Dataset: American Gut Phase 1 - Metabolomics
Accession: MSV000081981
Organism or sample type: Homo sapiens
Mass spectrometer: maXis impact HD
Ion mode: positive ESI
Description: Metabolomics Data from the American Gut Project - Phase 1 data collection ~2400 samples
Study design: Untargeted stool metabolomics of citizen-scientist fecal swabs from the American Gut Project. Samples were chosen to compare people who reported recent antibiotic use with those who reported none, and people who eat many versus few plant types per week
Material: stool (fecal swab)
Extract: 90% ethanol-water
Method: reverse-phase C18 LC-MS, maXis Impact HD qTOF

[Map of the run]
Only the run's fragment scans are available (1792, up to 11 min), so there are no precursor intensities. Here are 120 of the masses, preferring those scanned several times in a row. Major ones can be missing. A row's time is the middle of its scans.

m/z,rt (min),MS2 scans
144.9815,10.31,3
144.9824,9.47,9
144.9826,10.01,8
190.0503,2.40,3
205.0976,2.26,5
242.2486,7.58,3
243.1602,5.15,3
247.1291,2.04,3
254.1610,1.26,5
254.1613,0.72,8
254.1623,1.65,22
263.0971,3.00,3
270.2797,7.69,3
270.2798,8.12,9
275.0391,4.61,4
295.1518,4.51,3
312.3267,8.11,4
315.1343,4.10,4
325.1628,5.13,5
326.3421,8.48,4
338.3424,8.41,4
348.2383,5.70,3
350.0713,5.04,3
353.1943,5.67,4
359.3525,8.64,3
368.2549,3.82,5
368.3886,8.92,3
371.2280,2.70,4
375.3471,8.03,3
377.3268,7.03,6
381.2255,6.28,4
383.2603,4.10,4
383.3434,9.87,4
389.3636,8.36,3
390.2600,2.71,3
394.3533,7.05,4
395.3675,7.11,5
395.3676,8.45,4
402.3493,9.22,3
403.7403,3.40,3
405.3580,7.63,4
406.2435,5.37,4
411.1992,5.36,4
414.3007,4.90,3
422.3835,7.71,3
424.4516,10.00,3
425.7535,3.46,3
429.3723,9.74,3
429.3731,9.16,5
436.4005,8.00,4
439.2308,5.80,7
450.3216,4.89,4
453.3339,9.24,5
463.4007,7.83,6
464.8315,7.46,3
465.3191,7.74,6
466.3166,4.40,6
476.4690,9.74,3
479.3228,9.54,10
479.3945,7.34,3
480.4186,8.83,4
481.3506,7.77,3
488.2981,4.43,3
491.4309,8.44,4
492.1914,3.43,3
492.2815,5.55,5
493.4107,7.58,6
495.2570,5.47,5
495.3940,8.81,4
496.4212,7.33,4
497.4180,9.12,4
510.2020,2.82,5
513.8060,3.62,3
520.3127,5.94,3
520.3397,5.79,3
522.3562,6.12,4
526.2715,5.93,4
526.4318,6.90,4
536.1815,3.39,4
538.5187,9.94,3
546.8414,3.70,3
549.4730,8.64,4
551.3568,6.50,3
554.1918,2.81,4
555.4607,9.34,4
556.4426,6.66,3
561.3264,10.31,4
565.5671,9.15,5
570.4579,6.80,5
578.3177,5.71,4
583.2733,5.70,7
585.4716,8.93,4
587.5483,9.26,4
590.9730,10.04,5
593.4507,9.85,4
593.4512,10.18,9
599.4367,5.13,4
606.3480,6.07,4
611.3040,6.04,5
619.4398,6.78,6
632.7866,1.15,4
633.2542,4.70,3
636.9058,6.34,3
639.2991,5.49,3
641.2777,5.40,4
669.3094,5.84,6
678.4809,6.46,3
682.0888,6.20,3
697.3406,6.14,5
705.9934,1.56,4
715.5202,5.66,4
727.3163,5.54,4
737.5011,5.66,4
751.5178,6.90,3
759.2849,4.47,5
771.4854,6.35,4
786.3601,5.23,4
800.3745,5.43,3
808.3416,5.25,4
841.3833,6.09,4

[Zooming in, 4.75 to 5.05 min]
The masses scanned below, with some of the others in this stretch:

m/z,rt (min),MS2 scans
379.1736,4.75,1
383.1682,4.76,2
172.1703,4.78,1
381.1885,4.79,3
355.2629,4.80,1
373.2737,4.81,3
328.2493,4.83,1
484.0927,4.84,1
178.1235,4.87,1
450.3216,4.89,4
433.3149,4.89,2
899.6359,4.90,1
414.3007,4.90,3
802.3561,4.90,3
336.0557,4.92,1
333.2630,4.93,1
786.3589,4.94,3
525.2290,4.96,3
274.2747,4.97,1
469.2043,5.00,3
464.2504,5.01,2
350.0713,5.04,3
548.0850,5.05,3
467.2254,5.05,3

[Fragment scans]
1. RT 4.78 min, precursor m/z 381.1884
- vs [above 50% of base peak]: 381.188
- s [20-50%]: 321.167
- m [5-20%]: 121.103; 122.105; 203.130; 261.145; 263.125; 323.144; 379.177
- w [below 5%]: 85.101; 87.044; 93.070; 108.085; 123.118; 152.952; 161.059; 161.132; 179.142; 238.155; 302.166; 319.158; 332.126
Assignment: Best ion formula, uncertain: C18H30NaO7+.

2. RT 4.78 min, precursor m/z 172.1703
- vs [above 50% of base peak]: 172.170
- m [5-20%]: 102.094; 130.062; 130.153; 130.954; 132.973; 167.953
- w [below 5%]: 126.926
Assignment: Best ion formula, uncertain: C10H22NO+. This scan alone may not settle the call.

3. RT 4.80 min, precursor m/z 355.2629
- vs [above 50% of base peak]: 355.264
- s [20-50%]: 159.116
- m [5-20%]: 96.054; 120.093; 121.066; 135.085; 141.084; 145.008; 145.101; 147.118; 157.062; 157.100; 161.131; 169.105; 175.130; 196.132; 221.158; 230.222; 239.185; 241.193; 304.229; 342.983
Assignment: Best ion formula, uncertain: C24H35O2+.

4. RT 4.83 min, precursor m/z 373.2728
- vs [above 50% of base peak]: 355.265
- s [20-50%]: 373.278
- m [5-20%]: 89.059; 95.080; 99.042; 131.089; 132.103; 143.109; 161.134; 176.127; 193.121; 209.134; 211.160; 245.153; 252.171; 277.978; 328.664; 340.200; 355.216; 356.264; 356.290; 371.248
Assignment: Best ion formula, uncertain: C24H37O3+.

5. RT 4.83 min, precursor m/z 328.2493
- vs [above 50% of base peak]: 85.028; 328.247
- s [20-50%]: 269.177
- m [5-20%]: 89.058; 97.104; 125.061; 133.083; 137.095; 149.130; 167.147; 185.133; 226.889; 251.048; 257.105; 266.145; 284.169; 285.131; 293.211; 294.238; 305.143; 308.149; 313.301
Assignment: Best ion formula, uncertain: C18H34NO4+.

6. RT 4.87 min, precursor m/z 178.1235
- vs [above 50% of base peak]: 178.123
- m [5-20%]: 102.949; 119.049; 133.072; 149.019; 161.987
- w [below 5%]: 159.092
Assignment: Ion formula C11H16NO+; adduct and structure open. This scan alone may not settle the call.

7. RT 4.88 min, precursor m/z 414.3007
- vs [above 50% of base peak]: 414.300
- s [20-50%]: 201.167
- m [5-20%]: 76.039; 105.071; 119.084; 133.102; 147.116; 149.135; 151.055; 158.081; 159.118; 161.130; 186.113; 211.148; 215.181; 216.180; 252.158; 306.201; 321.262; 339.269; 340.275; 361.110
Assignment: Ion formula C26H40NO3+; adduct and structure open. Possibly formed in the source.

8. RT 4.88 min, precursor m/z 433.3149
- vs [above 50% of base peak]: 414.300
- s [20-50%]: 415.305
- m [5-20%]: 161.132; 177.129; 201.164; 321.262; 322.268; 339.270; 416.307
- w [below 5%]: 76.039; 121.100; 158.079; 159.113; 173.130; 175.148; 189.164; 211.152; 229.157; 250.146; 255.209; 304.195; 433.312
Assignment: Best ion formula, uncertain: C23H45O7+. Possibly formed in the source.

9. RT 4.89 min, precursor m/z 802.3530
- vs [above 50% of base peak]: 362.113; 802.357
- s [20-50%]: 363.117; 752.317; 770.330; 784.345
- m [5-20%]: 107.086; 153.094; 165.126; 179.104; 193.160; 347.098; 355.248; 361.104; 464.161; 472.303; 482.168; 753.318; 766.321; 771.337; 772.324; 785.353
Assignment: C43H52N3O12+; most likely C43H51N3O12 as [M+H]+. No structure assigned. Class: Macrolactams.
Peak assignments: 107.086 = C8H11+; 193.160 = C13H21O+; 347.098 = C14H19O10+; 355.248 = C20H35O5+; 362.113 = C20H16N3O4+; 464.161 = C28H22N3O4+; 482.168 = C28H24N3O5+; 752.317 = C42H46N3O10+; 770.330 = C42H48N3O11+ (loss of CH4O); 771.337 = C42H49N3O11+•; 784.345 = C43H50N3O11+ (loss of H2O); 785.353 = C43H51N3O11+•; 802.357 = C43H52N3O12+ precursor
Possible structures for C43H51N3O12 [M+H]+ (probability): COC1C=COC2(C)Oc3c(C)c(O)c4c(O)c(c5c(nc6cc(C)ccn65)c4c3C2=O)NC(=O)C(CO)=CC=CC(C)C(O)C(C)C(O)C(C)C(OC(C)=O)C1C: 0.07; COC1C=COC2(C)Oc3c(C)c(O)c4c(O)c(c5c(nc6cc(C)ccn65)c4c3C2=O)NC(=O)C(C)=CC=CC(CO)C(O)C(C)C(O)C(C)C(OC(C)=O)C1C: 0.06; COC1C=COC2(C)Oc3c(C)c(O)c4c(O)c(c5c(nc6cc(C)ccn65)c4c3C2=O)NC(=O)C(C)=CC=CC(C)(O)C(O)C(C)C(O)C(C)C(OC(C)=O)C1C (in silico): 0.03; something else: 0.84

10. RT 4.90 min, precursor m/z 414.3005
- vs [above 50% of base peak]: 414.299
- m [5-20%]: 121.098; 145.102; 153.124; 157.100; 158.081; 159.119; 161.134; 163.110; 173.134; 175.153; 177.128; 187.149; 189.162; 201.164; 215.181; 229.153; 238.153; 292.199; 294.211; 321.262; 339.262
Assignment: Ion formula C26H40NO3+; adduct and structure open. Possibly formed in the source.

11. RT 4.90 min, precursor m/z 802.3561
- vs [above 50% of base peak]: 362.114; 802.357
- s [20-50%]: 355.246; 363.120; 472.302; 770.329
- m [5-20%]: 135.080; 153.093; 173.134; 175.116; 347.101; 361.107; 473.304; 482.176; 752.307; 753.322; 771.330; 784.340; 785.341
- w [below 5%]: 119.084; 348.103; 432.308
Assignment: C43H52N3O12+; most likely C43H51N3O12 as [M+H]+. No structure assigned. Class: Macrolactams. This scan alone may not settle the call.
Peak assignments: 119.084 = C9H11+; 135.080 = C9H11O+; 347.101 = C20H15N2O4+; 355.246 = C20H35O5+; 362.114 = C20H16N3O4+; 482.176 = C21H28N3O10+; 770.329 = C42H48N3O11+ (loss of CH4O); 771.330 = C42H49N3O11+•; 784.340 = C43H50N3O11+ (loss of H2O); 802.357 = C43H52N3O12+ precursor
Possible structures for C43H51N3O12 [M+H]+ (probability): COC1C=COC2(C)Oc3c(C)c(O)c4c(O)c(c5c(nc6cc(C)ccn65)c4c3C2=O)NC(=O)C(CO)=CC=CC(C)C(O)C(C)C(O)C(C)C(OC(C)=O)C1C: 0.06; COC1C=COC2(C)Oc3c(C)c(O)c4c(O)c(c5c(nc6cc(C)ccn65)c4c3C2=O)NC(=O)C(C)=CC=CC(CO)C(O)C(C)C(O)C(C)C(OC(C)=O)C1C: 0.05; COC1C=COC2(C)Oc3c(C)c(O)c4c(O)c(c5c(nc6cc(C)ccn65)c4c3C2=O)NC(=O)C(C)=CC=CC(C)(O)C(O)C(C)C(O)C(C)C(OC(C)=O)C1C (in silico): 0.03; something else: 0.86

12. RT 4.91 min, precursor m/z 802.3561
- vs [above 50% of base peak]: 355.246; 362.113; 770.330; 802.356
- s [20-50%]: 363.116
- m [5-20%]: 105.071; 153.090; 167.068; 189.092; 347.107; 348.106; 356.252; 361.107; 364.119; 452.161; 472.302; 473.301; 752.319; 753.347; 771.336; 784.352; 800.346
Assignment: C43H52N3O12+; most likely C43H51N3O12 as [M+H]+. No structure assigned. Class: Macrolactams.
Peak assignments: 153.090 = C9H13O2+; 189.092 = C12H13O2+; 348.106 = C17H18NO7+; 355.246 = C20H35O5+; 362.113 = C20H16N3O4+; 452.161 = C27H22N3O4+; 752.319 = C42H46N3O10+; 770.330 = C42H48N3O11+ (loss of CH4O); 802.356 = C43H52N3O12+ precursor
Possible structures for C43H51N3O12 [M+H]+ (probability): COC1C=COC2(C)Oc3c(C)c(O)c4c(O)c(c5c(nc6cc(C)ccn65)c4c3C2=O)NC(=O)C(CO)=CC=CC(C)C(O)C(C)C(O)C(C)C(OC(C)=O)C1C: 0.20; COC1C=COC2(C)Oc3c(C)c(O)c4c(O)c(c5c(nc6cc(C)ccn65)c4c3C2=O)NC(=O)C(C)=CC=CC(C)C(O)C(CO)C(O)C(C)C(OC(C)=O)C1C: 0.08; COC1C=COC2(C)Oc3c(C)c(O)c4c(O)c(c5c(nc6cc(C)ccn65)c4c3C2=O)NC(=O)C(C)=CC=CC(C)C(O)C(C)C(O)C(C)C(O)(OC(C)=O)C1C: 0.04; COC1C=COC2(C)Oc3c(C)c(O)c4c(O)c(c(C=Nc5ccccn5)c(O)c4c3C2=O)NC(=O)C(C)=CC=CC(C)C(O)C(C)C(O)C(C)C(OC(C)=O)C1C: 0.04; COC1C=COC2(C)Oc3c(C)c(O)c4c(O)c(c5c(nc6cc(C)ccn65)c4c3C2=O)NC(=O)C2(C)OC2C=CC(C)C(O)C(C)C(O)C(C)C(OC(C)=O)C1C: 0.04; something else: 0.60

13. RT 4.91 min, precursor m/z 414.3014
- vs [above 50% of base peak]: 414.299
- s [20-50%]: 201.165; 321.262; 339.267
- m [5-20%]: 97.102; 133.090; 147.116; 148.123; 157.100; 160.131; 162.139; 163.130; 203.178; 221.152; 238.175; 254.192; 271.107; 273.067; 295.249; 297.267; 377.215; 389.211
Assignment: Best ion formula, uncertain: C26H40NO3+. This scan alone may not settle the call.

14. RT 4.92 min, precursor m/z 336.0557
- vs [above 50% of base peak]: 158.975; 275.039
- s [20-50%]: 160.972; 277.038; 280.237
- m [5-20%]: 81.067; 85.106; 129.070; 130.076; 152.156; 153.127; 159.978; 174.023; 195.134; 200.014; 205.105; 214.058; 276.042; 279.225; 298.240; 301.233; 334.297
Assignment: Best ion formula, uncertain: C17H16Cl2NO2+.
Peak assignments: 129.070 = C10H9+; 158.975 = C7H5Cl2+; 275.039 = C16H13Cl2+ (loss of CH3NO2)

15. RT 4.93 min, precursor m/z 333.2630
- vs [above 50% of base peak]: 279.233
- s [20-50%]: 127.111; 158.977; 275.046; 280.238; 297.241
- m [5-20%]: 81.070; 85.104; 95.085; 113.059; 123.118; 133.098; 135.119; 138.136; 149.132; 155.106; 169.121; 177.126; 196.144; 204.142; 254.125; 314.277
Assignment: C18H37O5+; most likely C18H36O5 as [M+H]+. No structure assigned.

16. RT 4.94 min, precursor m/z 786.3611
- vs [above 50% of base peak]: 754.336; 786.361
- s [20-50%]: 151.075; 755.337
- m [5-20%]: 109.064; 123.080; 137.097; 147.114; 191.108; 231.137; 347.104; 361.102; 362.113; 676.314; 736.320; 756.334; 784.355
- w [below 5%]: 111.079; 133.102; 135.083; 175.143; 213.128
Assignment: [M+H]+ of C43H51N3O11; probably Rifaximin, COC1C=COC2(C)Oc3c(C)c(O)c4c(O)c(c5c(nc6cc(C)ccn65)c4c3C2=O)NC(=O)C(C)=CC=CC(C)C(O)C(C)C(O)C(C)C(OC(C)=O)C1C or a near isomer. Class: Macrolactams.
Peak assignments: 109.064 = C7H9O+; 123.080 = C8H11O+; 151.075 = C9H11O2+; 175.143 = C8H19N2O2+; 213.128 = C15H17O+; 231.137 = C15H19O2+; 362.113 = C20H16N3O4+; 736.320 = C42H46N3O9+; 754.336 = C42H48N3O10+ (loss of CH4O); 755.337 = C42H49N3O10+•; 786.361 = C43H52N3O11+ precursor
Possible structures for C43H51N3O11 [M+H]+ (probability): Rifaximin, COC1C=COC2(C)Oc3c(C)c(O)c4c(O)c(c5c(nc6cc(C)ccn65)c4c3C2=O)NC(=O)C(C)=CC=CC(C)C(O)C(C)C(O)C(C)C(OC(C)=O)C1C: 0.35; COC1C=COC2(C)Oc3c(C)c(O)c4c(c3C2=O)C(N)=C(Nc2ccccc2)C(=NC(=O)C(C)=CC=CC(C)C(O)C(C)C(O)C(C)C(OC(C)=O)C1C)C4=O: 0.09; COC1C=COC2(C)Oc3c(C)c(O)c4c(O)c(c5c(nc6c(C)cccn65)c4c3C2=O)NC(=O)C(C)=CC=CC(C)C(O)C(C)C(O)C(C)C(OC(C)=O)C1C: 0.09; COC1C=COC2(C)Oc3c(C)c(O)c4c(O)c(c5c(nc6ccc(C)cn65)c4c3C2=O)NC(=O)C(C)=CC=CC(C)C(O)C(C)C(O)C(C)C(OC(C)=O)C1C: 0.08; COC(=O)C1C(C)C(OC)C=COC2(C)Oc3c(C)c(O)c4c(O)c(c5c(nc6cc(C)ccn65)c4c3C2=O)NC(=O)C(C)=CC=CC(C)C(O)C(C)C(O)C1C: 0.06; something else: 0.33

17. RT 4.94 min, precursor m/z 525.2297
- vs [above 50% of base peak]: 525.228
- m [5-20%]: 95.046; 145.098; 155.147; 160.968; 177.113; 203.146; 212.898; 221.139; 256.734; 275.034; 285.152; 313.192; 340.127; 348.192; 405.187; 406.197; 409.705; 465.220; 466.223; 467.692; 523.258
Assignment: Best ion formula, uncertain: C24H38NaO11+. This scan alone may not settle the call.

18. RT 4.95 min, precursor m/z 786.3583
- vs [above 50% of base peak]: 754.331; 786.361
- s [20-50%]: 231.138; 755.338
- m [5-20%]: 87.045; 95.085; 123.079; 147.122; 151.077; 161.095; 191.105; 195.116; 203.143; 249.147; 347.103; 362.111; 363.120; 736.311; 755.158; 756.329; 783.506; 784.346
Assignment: [M+H]+ of C43H51N3O11, probably Rifaximin, COC1C=COC2(C)Oc3c(C)c(O)c4c(O)c(c5c(nc6cc(C)ccn65)c4c3C2=O)NC(=O)C(C)=CC=CC(C)C(O)C(C)C(O)C(C)C(OC(C)=O)C1C.
Peak assignments: 87.045 = C4H7O2+; 95.085 = C7H11+; 123.079 = C6H9N3+•; 161.095 = C11H13O+; 191.105 = C12H15O2+; 195.116 = C15H15+; 203.143 = C14H19O+; 231.138 = C15H19O2+; 249.147 = C15H21O3+; 347.103 = C20H15N2O4+; 754.331 = C42H48N3O10+ (loss of CH4O); 755.338 = C42H49N3O10+•; 756.329 = C42H48N2O11+•; 786.361 = C43H52N3O11+ precursor
Possible structures for C43H51N3O11 [M+H]+ (probability): Rifaximin, COC1C=COC2(C)Oc3c(C)c(O)c4c(O)c(c5c(nc6cc(C)ccn65)c4c3C2=O)NC(=O)C(C)=CC=CC(C)C(O)C(C)C(O)C(C)C(OC(C)=O)C1C: 0.70; COC1C=COC2(C)Oc3c(C)c(O)c4c(c3C2=O)C(N)=C(Nc2ccccc2)C(=NC(=O)C(C)=CC=CC(C)C(O)C(C)C(O)C(C)C(OC(C)=O)C1C)C4=O: 0.12; CCc1ccn2c(c1)nc1c3c4c5cc(O)c3c(O)c(c12)NC(=O)C(C)=CC=CC(C)C(O)C(C)C(O)C(C)C(OC(C)=O)C(C)C(OC)C=COC(C)(O5)C4=O: 0.03; COC(=O)C1C(C)C(OC)C=COC2(C)Oc3c(C)c(O)c4c(O)c(c5c(nc6cc(C)ccn65)c4c3C2=O)NC(=O)C(C)=CC=CC(C)C(O)C(C)C(O)C1C: 0.03; something else: 0.12

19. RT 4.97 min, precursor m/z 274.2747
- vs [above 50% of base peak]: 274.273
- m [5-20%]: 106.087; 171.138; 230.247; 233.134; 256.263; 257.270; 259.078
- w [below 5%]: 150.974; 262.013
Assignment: Best ion formula, uncertain: C16H36NO2+.

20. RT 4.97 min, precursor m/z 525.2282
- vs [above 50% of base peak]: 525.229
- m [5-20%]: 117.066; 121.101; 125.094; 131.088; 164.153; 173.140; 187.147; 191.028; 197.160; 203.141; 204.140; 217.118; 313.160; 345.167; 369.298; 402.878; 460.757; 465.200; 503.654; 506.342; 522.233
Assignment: Best ion formula, uncertain: C24H38NaO11+. This scan alone may not settle the call.

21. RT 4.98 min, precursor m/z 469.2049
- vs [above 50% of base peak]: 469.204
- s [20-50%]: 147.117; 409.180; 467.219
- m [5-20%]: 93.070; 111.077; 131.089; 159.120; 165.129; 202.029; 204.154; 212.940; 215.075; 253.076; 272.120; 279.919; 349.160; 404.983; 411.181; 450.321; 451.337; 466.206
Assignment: Ion formula C21H34NaO10+; adduct and structure open. This scan alone may not settle the call.

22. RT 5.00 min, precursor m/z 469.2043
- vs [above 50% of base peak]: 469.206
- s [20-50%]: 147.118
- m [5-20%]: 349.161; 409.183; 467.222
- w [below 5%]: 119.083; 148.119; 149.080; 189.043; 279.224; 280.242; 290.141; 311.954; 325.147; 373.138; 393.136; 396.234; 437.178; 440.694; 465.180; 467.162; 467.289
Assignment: Best ion formula, uncertain: C21H34NaO10+.

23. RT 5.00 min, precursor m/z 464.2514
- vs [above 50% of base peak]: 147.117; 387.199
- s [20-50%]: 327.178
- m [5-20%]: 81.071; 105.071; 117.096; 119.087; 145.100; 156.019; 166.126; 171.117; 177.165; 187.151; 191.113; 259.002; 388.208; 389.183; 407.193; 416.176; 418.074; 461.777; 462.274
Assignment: C21H38NO10+; most likely C21H34O10 as [M+NH4]+. No structure assigned. This scan alone may not settle the call.
Peak assignments: 81.071 = C6H9+; 105.071 = C8H9+; 147.117 = C11H15+; 171.117 = C13H15+; 327.178 = C17H27O6+; 387.199 = C19H31O8+ (loss of C2H7NO2)

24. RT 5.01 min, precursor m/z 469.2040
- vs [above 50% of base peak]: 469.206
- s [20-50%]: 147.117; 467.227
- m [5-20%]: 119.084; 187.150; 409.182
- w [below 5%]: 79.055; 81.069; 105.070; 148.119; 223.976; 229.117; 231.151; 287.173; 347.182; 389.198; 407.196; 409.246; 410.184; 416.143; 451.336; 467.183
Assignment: Appears at about the same time as scan 23, and the two masses fit one molecule, C21H34O10, as [M+NH4]+ there and [M+Na]+ here. So this ion is probably C21H34NaO10+.

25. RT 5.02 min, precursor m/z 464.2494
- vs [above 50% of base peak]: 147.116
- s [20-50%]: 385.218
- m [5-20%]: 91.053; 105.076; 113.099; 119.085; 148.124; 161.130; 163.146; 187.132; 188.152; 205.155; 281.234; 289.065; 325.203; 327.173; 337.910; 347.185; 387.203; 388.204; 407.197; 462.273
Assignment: Best ion formula, uncertain: C21H38NO10+. This scan alone may not settle the call.

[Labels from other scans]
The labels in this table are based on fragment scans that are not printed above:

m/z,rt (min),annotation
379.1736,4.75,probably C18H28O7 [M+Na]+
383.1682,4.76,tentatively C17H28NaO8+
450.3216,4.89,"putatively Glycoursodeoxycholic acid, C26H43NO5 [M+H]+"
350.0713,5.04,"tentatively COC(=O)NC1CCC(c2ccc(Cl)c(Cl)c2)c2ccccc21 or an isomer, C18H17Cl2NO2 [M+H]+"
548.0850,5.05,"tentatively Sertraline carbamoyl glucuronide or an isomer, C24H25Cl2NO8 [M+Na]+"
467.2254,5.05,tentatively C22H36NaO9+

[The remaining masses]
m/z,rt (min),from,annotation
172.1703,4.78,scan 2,tentatively C10H22NO+
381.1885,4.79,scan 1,tentatively C18H30NaO7+
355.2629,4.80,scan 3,tentatively C24H35O2+
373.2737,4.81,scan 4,tentatively C24H37O3+
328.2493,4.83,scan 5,tentatively C18H34NO4+
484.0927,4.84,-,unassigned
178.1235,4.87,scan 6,probably C11H16NO+
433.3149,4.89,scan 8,tentatively C23H45O7+
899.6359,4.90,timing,probably [2M+H]+ of the molecule that gives 450.3216 (putatively Glycoursodeoxycholic acid)
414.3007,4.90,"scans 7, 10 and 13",probably C26H40NO3+
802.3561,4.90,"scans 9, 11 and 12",probably C43H51N3O12 [M+H]+
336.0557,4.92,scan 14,tentatively C17H16Cl2NO2+
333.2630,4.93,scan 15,probably C18H36O5 [M+H]+
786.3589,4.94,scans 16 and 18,"likely Rifaximin or an isomer, C43H51N3O11 [M+H]+"
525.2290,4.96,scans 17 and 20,tentatively C24H38NaO11+
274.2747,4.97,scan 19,tentatively C16H36NO2+
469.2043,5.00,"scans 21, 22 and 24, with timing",probably [M+Na]+ of the molecule that gives 464.2504 (C21H34O10)
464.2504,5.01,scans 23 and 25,probably C21H34O10 [M+NH4]+

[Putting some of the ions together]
- At 4.89 min, 2 masses probably come from one molecule, putatively Glycoursodeoxycholic acid (C26H43NO5): 450.3216 [M+H]+ and 899.6359 [2M+H]+.
- At 5.01 min, 2 masses probably come from one molecule, C21H34O10: 464.2504 [M+NH4]+ and 469.2043 [M+Na]+.